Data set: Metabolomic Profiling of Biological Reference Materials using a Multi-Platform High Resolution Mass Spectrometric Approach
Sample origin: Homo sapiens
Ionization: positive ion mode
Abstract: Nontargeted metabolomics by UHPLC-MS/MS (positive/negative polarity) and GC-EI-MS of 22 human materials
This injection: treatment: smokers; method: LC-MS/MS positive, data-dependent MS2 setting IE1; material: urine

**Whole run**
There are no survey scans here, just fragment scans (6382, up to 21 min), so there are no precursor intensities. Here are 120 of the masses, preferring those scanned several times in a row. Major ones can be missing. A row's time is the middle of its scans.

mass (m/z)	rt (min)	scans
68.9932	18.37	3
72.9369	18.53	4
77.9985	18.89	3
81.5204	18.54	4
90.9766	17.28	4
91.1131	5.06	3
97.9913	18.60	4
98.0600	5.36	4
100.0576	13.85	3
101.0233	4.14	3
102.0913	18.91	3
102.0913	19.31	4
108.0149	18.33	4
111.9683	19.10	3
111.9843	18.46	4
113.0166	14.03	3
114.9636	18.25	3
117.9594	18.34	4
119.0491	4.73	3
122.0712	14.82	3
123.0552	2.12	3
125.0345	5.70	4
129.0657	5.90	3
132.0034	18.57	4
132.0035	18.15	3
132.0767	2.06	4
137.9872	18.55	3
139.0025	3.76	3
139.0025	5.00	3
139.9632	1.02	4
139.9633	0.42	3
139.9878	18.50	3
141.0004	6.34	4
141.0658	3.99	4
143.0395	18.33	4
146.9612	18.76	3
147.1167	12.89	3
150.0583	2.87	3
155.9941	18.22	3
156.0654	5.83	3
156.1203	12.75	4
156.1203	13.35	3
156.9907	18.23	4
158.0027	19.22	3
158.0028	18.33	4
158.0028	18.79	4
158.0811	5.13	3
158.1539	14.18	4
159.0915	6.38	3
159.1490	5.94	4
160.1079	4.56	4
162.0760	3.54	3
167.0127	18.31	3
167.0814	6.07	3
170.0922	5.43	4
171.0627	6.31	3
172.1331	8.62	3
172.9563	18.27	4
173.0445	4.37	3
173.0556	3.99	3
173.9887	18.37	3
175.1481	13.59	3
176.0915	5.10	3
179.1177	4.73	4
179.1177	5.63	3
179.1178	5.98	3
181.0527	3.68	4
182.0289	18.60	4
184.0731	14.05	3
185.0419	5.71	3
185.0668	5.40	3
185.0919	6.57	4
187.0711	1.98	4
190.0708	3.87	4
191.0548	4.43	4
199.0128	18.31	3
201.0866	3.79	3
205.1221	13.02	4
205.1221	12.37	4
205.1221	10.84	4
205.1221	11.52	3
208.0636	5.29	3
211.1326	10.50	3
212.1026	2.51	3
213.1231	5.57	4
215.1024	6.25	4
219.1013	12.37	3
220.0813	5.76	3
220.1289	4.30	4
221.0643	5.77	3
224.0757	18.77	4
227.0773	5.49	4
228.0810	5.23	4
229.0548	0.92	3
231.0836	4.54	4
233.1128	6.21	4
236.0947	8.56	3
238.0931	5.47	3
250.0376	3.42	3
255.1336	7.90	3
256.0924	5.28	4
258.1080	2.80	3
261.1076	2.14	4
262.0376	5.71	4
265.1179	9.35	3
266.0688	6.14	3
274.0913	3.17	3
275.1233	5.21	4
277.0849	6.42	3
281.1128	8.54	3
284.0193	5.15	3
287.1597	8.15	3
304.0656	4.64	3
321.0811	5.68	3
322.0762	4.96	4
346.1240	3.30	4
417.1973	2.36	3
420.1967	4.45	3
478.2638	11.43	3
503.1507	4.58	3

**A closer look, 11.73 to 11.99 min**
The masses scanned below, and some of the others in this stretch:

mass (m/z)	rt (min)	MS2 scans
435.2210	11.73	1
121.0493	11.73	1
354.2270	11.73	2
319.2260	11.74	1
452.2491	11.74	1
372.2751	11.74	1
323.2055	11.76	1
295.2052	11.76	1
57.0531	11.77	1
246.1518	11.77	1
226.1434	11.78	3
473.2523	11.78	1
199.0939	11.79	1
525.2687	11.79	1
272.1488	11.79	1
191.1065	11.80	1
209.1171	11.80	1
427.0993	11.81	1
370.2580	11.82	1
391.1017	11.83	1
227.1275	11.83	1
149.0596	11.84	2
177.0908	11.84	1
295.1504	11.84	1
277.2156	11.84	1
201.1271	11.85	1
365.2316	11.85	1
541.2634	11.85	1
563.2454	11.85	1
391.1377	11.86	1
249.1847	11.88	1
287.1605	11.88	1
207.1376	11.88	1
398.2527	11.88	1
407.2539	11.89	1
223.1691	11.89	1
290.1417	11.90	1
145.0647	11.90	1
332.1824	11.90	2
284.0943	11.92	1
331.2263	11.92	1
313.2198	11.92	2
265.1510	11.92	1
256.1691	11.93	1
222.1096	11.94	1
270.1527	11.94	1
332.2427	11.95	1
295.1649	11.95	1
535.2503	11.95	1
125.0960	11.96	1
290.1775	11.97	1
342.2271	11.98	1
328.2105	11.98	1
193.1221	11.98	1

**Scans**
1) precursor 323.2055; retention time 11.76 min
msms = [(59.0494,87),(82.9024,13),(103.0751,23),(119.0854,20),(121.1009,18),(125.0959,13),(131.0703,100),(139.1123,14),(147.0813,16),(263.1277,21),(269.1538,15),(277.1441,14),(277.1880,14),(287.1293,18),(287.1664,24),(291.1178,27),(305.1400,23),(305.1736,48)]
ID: Small ions: 131.0703 C6H11O3+, 125.0959 C8H13O+, 121.1009 C9H13+, 119.0854 C9H11+, 103.0751 C5H11O2+, 59.0494 C3H7O+.

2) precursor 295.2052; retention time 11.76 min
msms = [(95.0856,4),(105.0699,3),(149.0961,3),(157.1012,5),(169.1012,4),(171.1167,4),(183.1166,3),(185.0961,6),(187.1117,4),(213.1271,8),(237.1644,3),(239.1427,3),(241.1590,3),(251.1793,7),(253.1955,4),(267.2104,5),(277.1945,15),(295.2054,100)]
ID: The ion is C21H27O+. Confidence 0.97. Class: Steroids and steroid derivatives.
Annotated peaks: 295.2054 precursor | 277.1945 C21H25+ (H2O lost) | 267.2104 C20H27+ (CO lost) | 253.1955 C19H25+ (C2H2O lost) | 251.1793 C19H23+ (C2H4O lost) | 241.1590 C17H21O+ (C4H6 lost) | 239.1427 C17H19O+ (C4H8 lost) | 237.1644 C18H21+ (C3H6O lost) | 213.1271 C15H17O+ (C6H10 lost) | 187.1117 C13H15O+ | 185.0961 C13H13O+ | 183.1166 C14H15+ | 171.1167 C13H15+ | 169.1012 C13H13+ | 157.1012 C12H13+ | 149.0961 C10H13O+ | 105.0699 C8H9+ | 95.0856 C7H11+

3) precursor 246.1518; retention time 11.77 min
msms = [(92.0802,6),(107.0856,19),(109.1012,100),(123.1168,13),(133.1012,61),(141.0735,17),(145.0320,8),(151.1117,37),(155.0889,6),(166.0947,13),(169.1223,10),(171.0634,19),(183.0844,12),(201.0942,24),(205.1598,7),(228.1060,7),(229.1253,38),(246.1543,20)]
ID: The ion is C12H24NO2S+. Confidence 0.97.
Annotated peaks: 246.1543 precursor | 229.1253 C12H21O2S+ (NH3 lost) | 201.0942 C10H17O2S+ (C2H7N lost) | 183.0844 C10H15OS+ | 169.1223 C10H17O2+ (C2H7NS lost) | 155.0889 C9H15S+ (C3H9NO2 lost) | 151.1117 C10H15O+ | 145.0320 C6H9O2S+ | 141.0735 C8H13S+ | 133.1012 C10H13+ | 123.1168 C9H15+ | 109.1012 C8H13+ | 107.0856 C8H11+

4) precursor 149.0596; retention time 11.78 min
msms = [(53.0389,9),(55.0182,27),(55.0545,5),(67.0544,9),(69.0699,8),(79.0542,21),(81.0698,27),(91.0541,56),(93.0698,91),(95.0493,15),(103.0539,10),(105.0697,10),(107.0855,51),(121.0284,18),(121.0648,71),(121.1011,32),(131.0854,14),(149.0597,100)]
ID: The ion is C9H9O2+. Confidence 1.00.
Annotated peaks: 149.0597 precursor | 121.0648 C8H9O+ (CO lost) | 121.0284 C7H5O2+ (C2H4 lost) | 105.0697 C8H9+ (CO2 lost) | 103.0539 C8H7+ (CH2O2 lost) | 95.0493 C6H7O+ (C3H2O lost) | 93.0698 C7H9+ (C2O2 lost) | 91.0541 C7H7+ (C2H2O2 lost) | 79.0542 C6H7+ (C3H2O2 lost) | 67.0544 C5H7+ (C4H2O2 lost) | 55.0182 C3H3O+ (C6H6O lost) | 53.0389 C4H5+ (C5H4O2 lost)

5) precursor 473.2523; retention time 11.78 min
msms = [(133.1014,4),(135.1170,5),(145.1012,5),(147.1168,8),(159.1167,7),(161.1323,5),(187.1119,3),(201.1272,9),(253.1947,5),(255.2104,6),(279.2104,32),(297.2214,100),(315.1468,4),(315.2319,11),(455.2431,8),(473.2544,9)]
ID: Best ion formula, uncertain: C27H37O7+. Confidence 0.76. Class: Steroids and steroid derivatives.
Annotated peaks: 473.2544 precursor | 455.2431 C27H35O6+ (H2O lost) | 315.2319 C21H31O2+ | 297.2214 C21H29O+ | 279.2104 C21H27+ | 255.2104 C19H27+ | 253.1947 C19H25+ | 201.1272 C14H17O+ | 161.1323 C12H17+ | 159.1167 C12H15+ | 147.1168 C11H15+ | 145.1012 C11H13+ | 135.1170 C10H15+

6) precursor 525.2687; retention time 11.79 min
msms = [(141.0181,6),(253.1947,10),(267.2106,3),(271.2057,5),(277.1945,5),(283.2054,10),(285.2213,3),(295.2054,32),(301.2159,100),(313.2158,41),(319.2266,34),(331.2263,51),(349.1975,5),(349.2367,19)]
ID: Best ion formula, uncertain: C27H41O10+. Confidence 0.65.
Annotated peaks: 349.2367 C21H33O4+ | 331.2263 C21H31O3+ | 319.2266 C20H31O3+ | 313.2158 C21H29O2+ | 301.2159 C20H29O2+ | 295.2054 C21H27O+ | 283.2054 C20H27O+ | 277.1945 C21H25+ | 271.2057 C19H27O+ | 253.1947 C19H25+ | 141.0181 C6H5O4+

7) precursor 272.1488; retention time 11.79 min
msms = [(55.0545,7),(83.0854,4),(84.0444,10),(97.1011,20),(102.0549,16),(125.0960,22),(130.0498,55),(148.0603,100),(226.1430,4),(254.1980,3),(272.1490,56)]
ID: Level 3: related to the [M+H-H2O]+ ion of 3-hydroxylauroyl glutamic acid, CCCCCCCCCC(O)CC(=O)NC(CCC(=O)O)C(=O)O, with -C4H8 (-56.0626 Da). That gives C13H22NO5+. The link is tentative.
Annotated peaks: 272.1490 precursor | 226.1430 C12H20NO3+ (CH2O2 lost) | 148.0603 C5H10NO4+ | 130.0498 C5H8NO3+ | 125.0960 C8H13O+ | 102.0549 C4H8NO2+ | 97.1011 C7H13+ | 84.0444 C4H6NO+ | 83.0854 C6H11+ | 55.0545 C4H7+

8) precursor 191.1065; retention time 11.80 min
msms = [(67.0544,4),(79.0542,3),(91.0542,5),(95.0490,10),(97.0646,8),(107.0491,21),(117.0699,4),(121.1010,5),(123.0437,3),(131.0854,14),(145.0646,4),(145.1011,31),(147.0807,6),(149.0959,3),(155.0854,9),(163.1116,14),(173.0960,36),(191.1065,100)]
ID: The ion is C12H15O2+. Confidence 1.00.
Annotated peaks: 191.1065 precursor | 173.0960 C12H13O+ (H2O lost) | 163.1116 C11H15O+ (CO lost) | 155.0854 C12H11+ (2 H2O lost) | 149.0959 C10H13O+ (C2H2O lost) | 147.0807 C10H11O+ (C2H4O lost) | 145.1011 C11H13+ (CH2O2 lost) | 145.0646 C10H9O+ (C2H6O lost) | 131.0854 C10H11+ (C2H4O2 lost) | 123.0437 C7H7O2+ (C5H8 lost) | 121.1010 C9H13+ (C3H2O2 lost) | 117.0699 C9H9+ (C3H6O2 lost) | 107.0491 C7H7O+ (C5H8O lost) | 97.0646 C6H9O+ (C6H6O lost) | 95.0490 C6H7O+ (C6H8O lost) | 91.0542 C7H7+ | 79.0542 C6H7+ | 67.0544 C5H7+

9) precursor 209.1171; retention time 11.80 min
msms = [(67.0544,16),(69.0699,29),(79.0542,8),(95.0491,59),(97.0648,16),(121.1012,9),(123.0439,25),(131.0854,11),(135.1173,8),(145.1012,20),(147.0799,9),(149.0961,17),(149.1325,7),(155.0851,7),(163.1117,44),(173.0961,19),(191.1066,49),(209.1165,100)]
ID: The ion is C12H17O3+. Confidence 1.00.
Annotated peaks: 209.1165 precursor | 191.1066 C12H15O2+ (H2O lost) | 173.0961 C12H13O+ (2 H2O lost) | 163.1117 C11H15O+ (CH2O2 lost) | 155.0851 C12H11+ (3 H2O lost) | 149.0961 C10H13O+ (C2H4O2 lost) | 147.0799 C10H11O+ (C2H6O2 lost) | 145.1012 C11H13+ (CH2O2 + H2O lost) | 135.1173 C10H15+ (C2H2O3 lost) | 131.0854 C10H11+ (C2H6O3 lost) | 123.0439 C7H7O2+ (C5H10O lost) | 121.1012 C9H13+ (C3H4O3 lost) | 97.0648 C6H9O+ | 95.0491 C6H7O+ | 79.0542 C6H7+ | 69.0699 C5H9+ | 67.0544 C5H7+

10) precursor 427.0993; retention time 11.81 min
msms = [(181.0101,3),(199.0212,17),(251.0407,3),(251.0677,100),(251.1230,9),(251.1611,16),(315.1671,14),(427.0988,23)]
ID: C20H20NaO9+; most likely C20H20O9 as [M+Na]+. No structure assigned. Confidence 0.97.
Annotated peaks: 427.0988 precursor | 251.0677 C14H12NaO3+ | 199.0212 C6H8NaO6+
Structure candidates for C20H20O9 [M+Na]+, most likely first: Resveratrol-3-O-glucuronide, O=C(O)C1OC(Oc2cc(O)cc(C=Cc3ccc(O)cc3)c2)C(O)C(O)C1O 25% | Resveratrol 4'-O-glucuronide, O=C(O)C1OC(Oc2ccc(C=Cc3cc(O)cc(O)c3)cc2)C(O)C(O)C1O 23% | O=C(c1ccccc1)C(O)c1ccccc1OC1OC(C(=O)O)C(O)C(O)C1O 3% | something else 49%

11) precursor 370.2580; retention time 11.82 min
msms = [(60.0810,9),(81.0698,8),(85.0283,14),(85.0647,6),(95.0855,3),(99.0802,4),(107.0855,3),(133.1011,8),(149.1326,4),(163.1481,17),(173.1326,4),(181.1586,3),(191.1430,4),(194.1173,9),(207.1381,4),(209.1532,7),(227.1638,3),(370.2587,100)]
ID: Fragments are those of a acylcarnitine. Mass fits CAR 13:2;O, C20H35NO5, as [M+H]+.
Annotated peaks: 370.2587 precursor | 227.1638 C13H23O3+ | 209.1532 C13H21O2+ | 207.1381 C13H19O2+ | 194.1173 C11H16NO2+ | 191.1430 C13H19O+ | 181.1586 C12H21O+ | 173.1326 C13H17+ | 163.1481 C12H19+ | 149.1326 C11H17+ | 133.1011 C10H13+ | 107.0855 C8H11+ | 99.0802 C6H11O+ | 95.0855 C7H11+ | 85.0647 C5H9O+ | 85.0283 C4H5O2+ | 81.0698 C6H9+ | 60.0810 C3H10N+

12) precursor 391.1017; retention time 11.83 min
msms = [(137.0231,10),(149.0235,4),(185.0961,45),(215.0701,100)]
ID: The ion is C19H19O9+. Confidence 1.00. Class: Organooxygen compounds.
Annotated peaks: 215.0701 C13H11O3+ | 185.0961 C13H13O+ | 149.0235 C8H5O3+ | 137.0231 C7H5O3+

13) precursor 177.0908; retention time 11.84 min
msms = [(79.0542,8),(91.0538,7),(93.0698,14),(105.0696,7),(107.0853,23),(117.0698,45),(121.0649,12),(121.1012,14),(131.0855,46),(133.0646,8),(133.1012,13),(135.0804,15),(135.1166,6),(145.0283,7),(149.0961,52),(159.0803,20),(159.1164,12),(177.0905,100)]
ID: The ion is C11H13O2+. Confidence 1.00.
Annotated peaks: 177.0905 precursor | 159.0803 C11H11O+ (H2O lost) | 149.0961 C10H13O+ (CO lost) | 135.0804 C9H11O+ (C2H2O lost) | 133.1012 C10H13+ (CO2 lost) | 133.0646 C9H9O+ (C2H4O lost) | 131.0855 C10H11+ (CH2O2 lost) | 121.1012 C9H13+ (C2O2 lost) | 121.0649 C8H9O+ (C3H4O lost) | 117.0698 C9H9+ (C2H4O2 lost) | 107.0853 C8H11+ (C3H2O2 lost) | 105.0696 C8H9+ (C3H4O2 lost) | 93.0698 C7H9+ (C4H4O2 lost) | 91.0538 C7H7+ (C4H6O2 lost) | 79.0542 C6H7+ (C5H6O2 lost)

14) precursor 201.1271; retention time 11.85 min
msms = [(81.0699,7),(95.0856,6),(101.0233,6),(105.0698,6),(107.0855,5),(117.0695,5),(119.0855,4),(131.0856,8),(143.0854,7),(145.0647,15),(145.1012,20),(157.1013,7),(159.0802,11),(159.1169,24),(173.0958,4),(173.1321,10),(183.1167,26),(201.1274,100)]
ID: The ion is C14H17O+. Confidence 0.99.
Annotated peaks: 201.1274 precursor | 183.1167 C14H15+ (H2O lost) | 173.1321 C13H17+ (CO lost) | 173.0958 C12H13O+ (C2H4 lost) | 159.1169 C12H15+ (C2H2O lost) | 159.0802 C11H11O+ (C3H6 lost) | 157.1013 C12H13+ (C2H4O lost) | 145.1012 C11H13+ (C3H4O lost) | 145.0647 C10H9O+ (C4H8 lost) | 143.0854 C11H11+ (C3H6O lost) | 131.0856 C10H11+ (C4H6O lost) | 119.0855 C9H11+ (C5H6O lost) | 117.0695 C9H9+ (C5H8O lost) | 107.0855 C8H11+ (C6H6O lost) | 105.0698 C8H9+ (C6H8O lost) | 95.0856 C7H11+ | 81.0699 C6H9+

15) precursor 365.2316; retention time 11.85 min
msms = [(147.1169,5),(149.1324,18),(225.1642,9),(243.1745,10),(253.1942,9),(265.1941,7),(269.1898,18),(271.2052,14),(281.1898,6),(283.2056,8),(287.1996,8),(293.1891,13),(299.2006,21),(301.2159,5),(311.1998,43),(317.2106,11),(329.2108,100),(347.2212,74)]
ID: Tentatively Tetrahydrocortisone, CC12CCC(O)CC1CCC1C2C(=O)CC2(C)C1CCC2(O)C(=O)CO or a related isomer (C21H32O5, [M+H]+). Confidence 0.63. Class: Steroids and steroid derivatives.
Annotated peaks: 347.2212 C21H31O4+ (H2O lost) | 329.2108 C21H29O3+ (2 H2O lost) | 317.2106 C20H29O3+ (CH4O2 lost) | 311.1998 C21H27O2+ (3 H2O lost) | 301.2159 C20H29O2+ (CH2O2 + H2O lost) | 299.2006 C20H27O2+ | 293.1891 C21H25O+ | 287.1996 C19H27O2+ (C2H6O3 lost) | 283.2056 C20H27O+ | 281.1898 C20H25O+ | 271.2052 C19H27O+ (C2H6O4 lost) | 269.1898 C19H25O+ | 265.1941 C20H25+ | 253.1942 C19H25+ | 243.1745 C17H23O+ | 149.1324 C11H17+ | 147.1169 C11H15+
Structure candidates for C21H32O5 [M+H]+, most likely first: Tetrahydrocortisone, CC12CCC(O)CC1CCC1C2C(=O)CC2(C)C1CCC2(O)C(=O)CO 43% | 18-Hydroxy-11-dehydrotetrahydrocorticosterone, CC12CCC(O)CC1CCC1C2C(=O)CC2(CO)C(C(=O)CO)CCC12 9% | CC12C=CC(=O)CC1CCC1C2CCC2(C)C1C(O)CC2(O)C(O)CO 4% | CC12C(=CC(=O)CC1O)CCC1C2CCC2(C)C1CCC2(O)C(O)CO 4% | something else 40%

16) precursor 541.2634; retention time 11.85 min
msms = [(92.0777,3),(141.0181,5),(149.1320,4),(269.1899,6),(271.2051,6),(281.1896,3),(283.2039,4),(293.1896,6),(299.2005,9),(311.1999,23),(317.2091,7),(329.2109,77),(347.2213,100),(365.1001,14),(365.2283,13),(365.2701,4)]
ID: C27H41O11+; most likely C27H40O11 as [M+H]+. No structure assigned. Confidence 0.96. Class: Steroids and steroid derivatives.
Annotated peaks: 347.2213 C21H31O4+ | 329.2109 C21H29O3+ | 311.1999 C21H27O2+ | 299.2005 C20H27O2+ | 293.1896 C21H25O+ | 271.2051 C19H27O+ | 269.1899 C19H25O+ | 141.0181 C6H5O4+
Structure candidates for C27H40O11 [M+H]+, most likely first: CC12CCC(OC3OC(C(=O)O)C(O)C(O)C3O)CC1CCC1C2C(=O)CC2(C)C1CCC2(O)C(=O)CO 44% | CC12CCC(O)CC1CCC1C2C(=O)CC2(C)C1CCC2(O)C(=O)COC1OC(C(=O)O)C(O)C(O)C1O 16% | something else 40%

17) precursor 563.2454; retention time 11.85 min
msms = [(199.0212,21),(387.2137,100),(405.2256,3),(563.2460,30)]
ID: Comes out with scan 16, and the two masses fit one molecule, C27H40O11, as [M+H]+ there and [M+Na]+ here. That would make the ion C27H40NaO11+.
Annotated peaks: 563.2460 precursor | 387.2137 C21H32NaO5+ | 199.0212 C6H8NaO6+
Structure candidates for C27H40O11 [M+Na]+, most likely first: Tetrahydroaldosterone-3-glucuronide, CC12CCC(OC3OC(C(=O)O)C(O)C(O)C3O)CC1CCC1C2C2CC3(C(O)O2)C(C(=O)CO)CCC13 17% | CC12CCC(O)CC1CCC1C2C(=O)CC2(C)C1CCC2(O)C(=O)COC1OC(C(=O)O)C(O)C(O)C1O 12% | something else 71%

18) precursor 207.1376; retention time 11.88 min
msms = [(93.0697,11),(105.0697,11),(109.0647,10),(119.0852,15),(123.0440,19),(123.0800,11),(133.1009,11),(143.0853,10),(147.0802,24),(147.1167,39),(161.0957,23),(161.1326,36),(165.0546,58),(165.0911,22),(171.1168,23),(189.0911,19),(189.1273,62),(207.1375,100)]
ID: The ion is C13H19O2+. Confidence 1.00.
Annotated peaks: 207.1375 precursor | 189.1273 C13H17O+ (H2O lost) | 171.1168 C13H15+ (2 H2O lost) | 165.0911 C10H13O2+ (C3H6 lost) | 161.1326 C12H17+ (CH2O2 lost) | 161.0957 C11H13O+ (C2H6O lost) | 147.1167 C11H15+ (C2H4O2 lost) | 147.0802 C10H11O+ (C3H8O lost) | 143.0853 C11H11+ | 133.1009 C10H13+ (C3H6O2 lost) | 123.0800 C8H11O+ (C5H8O lost) | 123.0440 C7H7O2+ (C6H12 lost) | 119.0852 C9H11+ (C4H8O2 lost) | 109.0647 C7H9O+ (C6H10O lost) | 105.0697 C8H9+ | 93.0697 C7H9+

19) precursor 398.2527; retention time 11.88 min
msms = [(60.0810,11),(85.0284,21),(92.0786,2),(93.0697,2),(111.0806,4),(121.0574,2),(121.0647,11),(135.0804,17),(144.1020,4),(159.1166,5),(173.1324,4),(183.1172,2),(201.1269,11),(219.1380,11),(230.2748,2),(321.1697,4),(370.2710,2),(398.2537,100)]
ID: acylcarnitine; CAR 14:3;O2; C21H35NO6; [M+H]+. Only the carbons, unsaturation and extra oxygens of the chain are known.
Annotated peaks: 398.2537 precursor | 321.1697 C18H25O5+ | 219.1380 C14H19O2+ | 201.1269 C14H17O+ | 183.1172 C14H15+ | 173.1324 C13H17+ | 159.1166 C12H15+ | 144.1020 C7H14NO2+ | 135.0804 C9H11O+ | 121.0647 C8H9O+ | 111.0806 C7H11O+ | 93.0697 C7H9+ | 85.0284 C4H5O2+ | 60.0810 C3H10N+

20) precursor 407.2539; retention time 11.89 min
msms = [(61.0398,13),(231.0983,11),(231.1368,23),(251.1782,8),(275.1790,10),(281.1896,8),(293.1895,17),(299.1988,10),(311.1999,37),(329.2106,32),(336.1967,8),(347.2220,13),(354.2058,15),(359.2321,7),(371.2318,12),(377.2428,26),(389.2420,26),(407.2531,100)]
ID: C22H35N2O5+; most likely C22H34N2O5 as [M+H]+. No structure assigned. Confidence 0.92. Class: Steroids and steroid derivatives.
Annotated peaks: 407.2531 precursor | 389.2420 C22H33N2O4+ (H2O lost) | 377.2428 C21H33N2O4+ (CH2O lost) | 371.2318 C22H31N2O3+ (2 H2O lost) | 359.2321 C21H31N2O3+ (CH4O2 lost) | 354.2058 C22H28NO3+ (2 H2O + NH3 lost) | 347.2220 C21H31O4+ (CH4N2O lost) | 336.1967 C22H26NO2+ | 329.2106 C21H29O3+ (CH6N2O2 lost) | 311.1999 C21H27O2+ | 293.1895 C21H25O+ | 281.1896 C20H25O+ | 275.1790 C21H23+ | 231.0983 C9H15N2O5+

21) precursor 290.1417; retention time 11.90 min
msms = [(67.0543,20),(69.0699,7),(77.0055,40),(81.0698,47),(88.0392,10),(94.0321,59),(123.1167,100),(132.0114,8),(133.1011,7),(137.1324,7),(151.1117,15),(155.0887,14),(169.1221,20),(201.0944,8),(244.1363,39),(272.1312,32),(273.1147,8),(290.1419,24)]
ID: C13H24NO4S+; most likely C13H23NO4S as [M+H]+. No structure assigned. Confidence 0.80. Class: Carboxylic acids and derivatives.
Annotated peaks: 290.1419 precursor | 273.1147 C13H21O4S+ (NH3 lost) | 272.1312 C13H22NO3S+ (H2O lost) | 244.1363 C12H22NO2S+ (CH2O2 lost) | 201.0944 C10H17O2S+ (C3H7NO2 lost) | 169.1221 C10H17O2+ | 155.0887 C9H15S+ | 151.1117 C10H15O+ | 137.1324 C10H17+ | 133.1011 C10H13+ | 132.0114 C4H6NO2S+ | 123.1167 C9H15+ | 94.0321 C2H8NOS+ | 88.0392 C3H6NO2+ | 81.0698 C6H9+ | 77.0055 C2H5OS+ | 69.0699 C5H9+ | 67.0543 C5H7+

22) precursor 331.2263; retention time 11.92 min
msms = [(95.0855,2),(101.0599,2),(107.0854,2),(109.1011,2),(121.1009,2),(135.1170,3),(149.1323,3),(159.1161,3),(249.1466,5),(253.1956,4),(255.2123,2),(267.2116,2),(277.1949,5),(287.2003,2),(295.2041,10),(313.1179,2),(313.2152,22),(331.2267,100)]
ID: The ion is C21H31O3+. Confidence 0.99.
Annotated peaks: 331.2267 precursor | 313.2152 C21H29O2+ (H2O lost) | 287.2003 C19H27O2+ (C2H4O lost) | 277.1949 C21H25+ (3 H2O lost) | 267.2116 C20H27+ (CH2O2 + H2O lost) | 253.1956 C19H25+ (C2H6O3 lost) | 159.1161 C12H15+ | 149.1323 C11H17+ | 135.1170 C10H15+ | 121.1009 C9H13+ | 109.1011 C8H13+ | 107.0854 C8H11+ | 101.0599 C5H9O2+ | 95.0855 C7H11+
Structure candidates for C21H30O3 [M+H]+, most likely first: CC12CCCCC1=CCC1C2C(=O)CC2(C)C(C(=O)CO)CCC12 7% | 21-hydroxyprogesterone64-85-7, CC12CCC(=O)C=C1CCC1C2CCC2(C)C(C(=O)CO)CCC12 4% | something else 89%

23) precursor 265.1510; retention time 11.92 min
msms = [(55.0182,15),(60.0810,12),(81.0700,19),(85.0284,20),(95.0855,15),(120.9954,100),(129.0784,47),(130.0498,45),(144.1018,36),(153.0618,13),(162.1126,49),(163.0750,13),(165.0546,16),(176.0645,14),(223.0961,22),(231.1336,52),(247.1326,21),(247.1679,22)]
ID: Small ions: 162.1126 C7H16NO3+, 144.1018 C7H14NO2+, 130.0498 C5H8NO3+, 95.0855 C7H11+, 85.0284 C4H5O2+, 81.0700 C6H9+, 60.0810 C3H10N+, 55.0182 C3H3O+. Commonly read as 85.0284 (the acylcarnitine marker), though other structures fit.

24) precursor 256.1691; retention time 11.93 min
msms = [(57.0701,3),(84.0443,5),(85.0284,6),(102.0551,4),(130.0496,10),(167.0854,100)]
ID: The ion is C17H22NO+. Confidence 0.93. Class: Benzene and substituted derivatives.
Annotated peaks: 167.0854 C13H11+ (C4H11NO lost) | 84.0443 C4H6NO+

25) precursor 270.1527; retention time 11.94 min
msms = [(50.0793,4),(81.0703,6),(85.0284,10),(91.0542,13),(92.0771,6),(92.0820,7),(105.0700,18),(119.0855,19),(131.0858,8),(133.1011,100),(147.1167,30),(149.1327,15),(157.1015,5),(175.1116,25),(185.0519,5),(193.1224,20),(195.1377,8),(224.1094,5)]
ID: Small ions: 149.1327 C11H17+, 147.1167 C11H15+, 133.1011 C10H13+, 119.0855 C9H11+, 105.0700 C8H9+, 91.0542 C7H7+, 85.0284 C4H5O2+, 81.0703 C6H9+. Tentative formulas, best first: C14H24NO2S+, score 0.41.

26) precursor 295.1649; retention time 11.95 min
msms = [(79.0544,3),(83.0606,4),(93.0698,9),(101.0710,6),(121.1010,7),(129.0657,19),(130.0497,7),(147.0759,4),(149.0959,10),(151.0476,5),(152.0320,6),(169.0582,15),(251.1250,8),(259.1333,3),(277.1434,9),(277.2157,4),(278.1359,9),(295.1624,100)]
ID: Small ions: 149.0959 C10H13O+, 147.0759 C5H11N2O3+, 130.0497 C5H8NO3+, 129.0657 C5H9N2O2+, 121.1010 C9H13+, 101.0710 C4H9N2O+, 93.0698 C7H9+, 83.0606 C4H7N2+, 79.0544 C6H7+.

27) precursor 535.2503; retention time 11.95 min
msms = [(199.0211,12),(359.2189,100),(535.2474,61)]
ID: Mass differences fit C6H8O6 to 359.2189. Tentative formulas, best first: C26H40NaO10+, score 0.54. The first would be C26H40O10 as [M+Na]+. If C26H40NaO10+: peaks explained: 359.2189 C20H32NaO4+, 199.0211 C6H8NaO6+.

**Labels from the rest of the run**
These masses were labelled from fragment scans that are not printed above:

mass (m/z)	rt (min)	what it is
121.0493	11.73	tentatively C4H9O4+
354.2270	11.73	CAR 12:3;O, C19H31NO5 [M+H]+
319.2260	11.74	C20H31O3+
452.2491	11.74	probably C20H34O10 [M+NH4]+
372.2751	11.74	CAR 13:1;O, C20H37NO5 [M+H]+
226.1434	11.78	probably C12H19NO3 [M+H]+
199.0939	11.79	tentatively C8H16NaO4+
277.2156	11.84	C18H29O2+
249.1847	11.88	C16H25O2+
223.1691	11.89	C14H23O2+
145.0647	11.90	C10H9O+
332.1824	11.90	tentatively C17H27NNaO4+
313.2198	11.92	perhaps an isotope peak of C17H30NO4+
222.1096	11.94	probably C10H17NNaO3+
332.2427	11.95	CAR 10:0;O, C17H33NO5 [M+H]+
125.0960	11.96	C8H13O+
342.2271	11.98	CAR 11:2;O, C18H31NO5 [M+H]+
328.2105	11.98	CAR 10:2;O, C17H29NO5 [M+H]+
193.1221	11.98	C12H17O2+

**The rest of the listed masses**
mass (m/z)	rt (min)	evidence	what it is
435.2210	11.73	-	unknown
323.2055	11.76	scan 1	unknown
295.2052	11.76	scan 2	C21H27O+
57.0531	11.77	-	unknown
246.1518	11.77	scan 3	C12H24NO2S+
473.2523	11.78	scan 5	tentatively C27H37O7+
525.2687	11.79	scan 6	tentatively C27H41O10+
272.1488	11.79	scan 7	C13H22NO5+
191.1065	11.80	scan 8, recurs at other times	C12H15O2+ (perhaps background, or a peak's tail)
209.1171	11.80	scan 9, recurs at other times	C12H17O3+ (perhaps background, or a peak's tail)
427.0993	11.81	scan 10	probably C20H20O9 [M+Na]+
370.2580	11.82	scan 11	CAR 13:2;O, C20H35NO5 [M+H]+
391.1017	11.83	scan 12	C19H19O9+
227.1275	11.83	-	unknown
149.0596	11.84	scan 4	C9H9O2+
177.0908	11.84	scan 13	C11H13O2+
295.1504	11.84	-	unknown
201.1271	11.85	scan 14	C14H17O+
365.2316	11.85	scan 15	tentatively Tetrahydrocortisone or an isomer, C21H32O5 [M+H]+
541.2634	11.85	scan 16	probably C27H40O11 [M+H]+
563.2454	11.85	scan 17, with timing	probably [M+Na]+ of the molecule that gives 541.2634 (C27H40O11)
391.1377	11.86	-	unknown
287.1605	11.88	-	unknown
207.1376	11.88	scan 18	C13H19O2+
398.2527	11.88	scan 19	CAR 14:3;O2, C21H35NO6 [M+H]+
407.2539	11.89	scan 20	probably C22H34N2O5 [M+H]+
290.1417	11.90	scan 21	probably C13H23NO4S [M+H]+
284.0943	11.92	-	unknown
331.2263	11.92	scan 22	C21H31O3+
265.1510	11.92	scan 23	unknown
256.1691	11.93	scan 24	C17H22NO+
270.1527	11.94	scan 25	unknown
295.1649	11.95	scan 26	unknown
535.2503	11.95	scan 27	unknown
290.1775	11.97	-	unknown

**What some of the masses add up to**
- At 11.85 min, 2 masses probably come from one molecule, C27H40O11: 541.2634 [M+H]+ and 563.2454 [M+Na]+.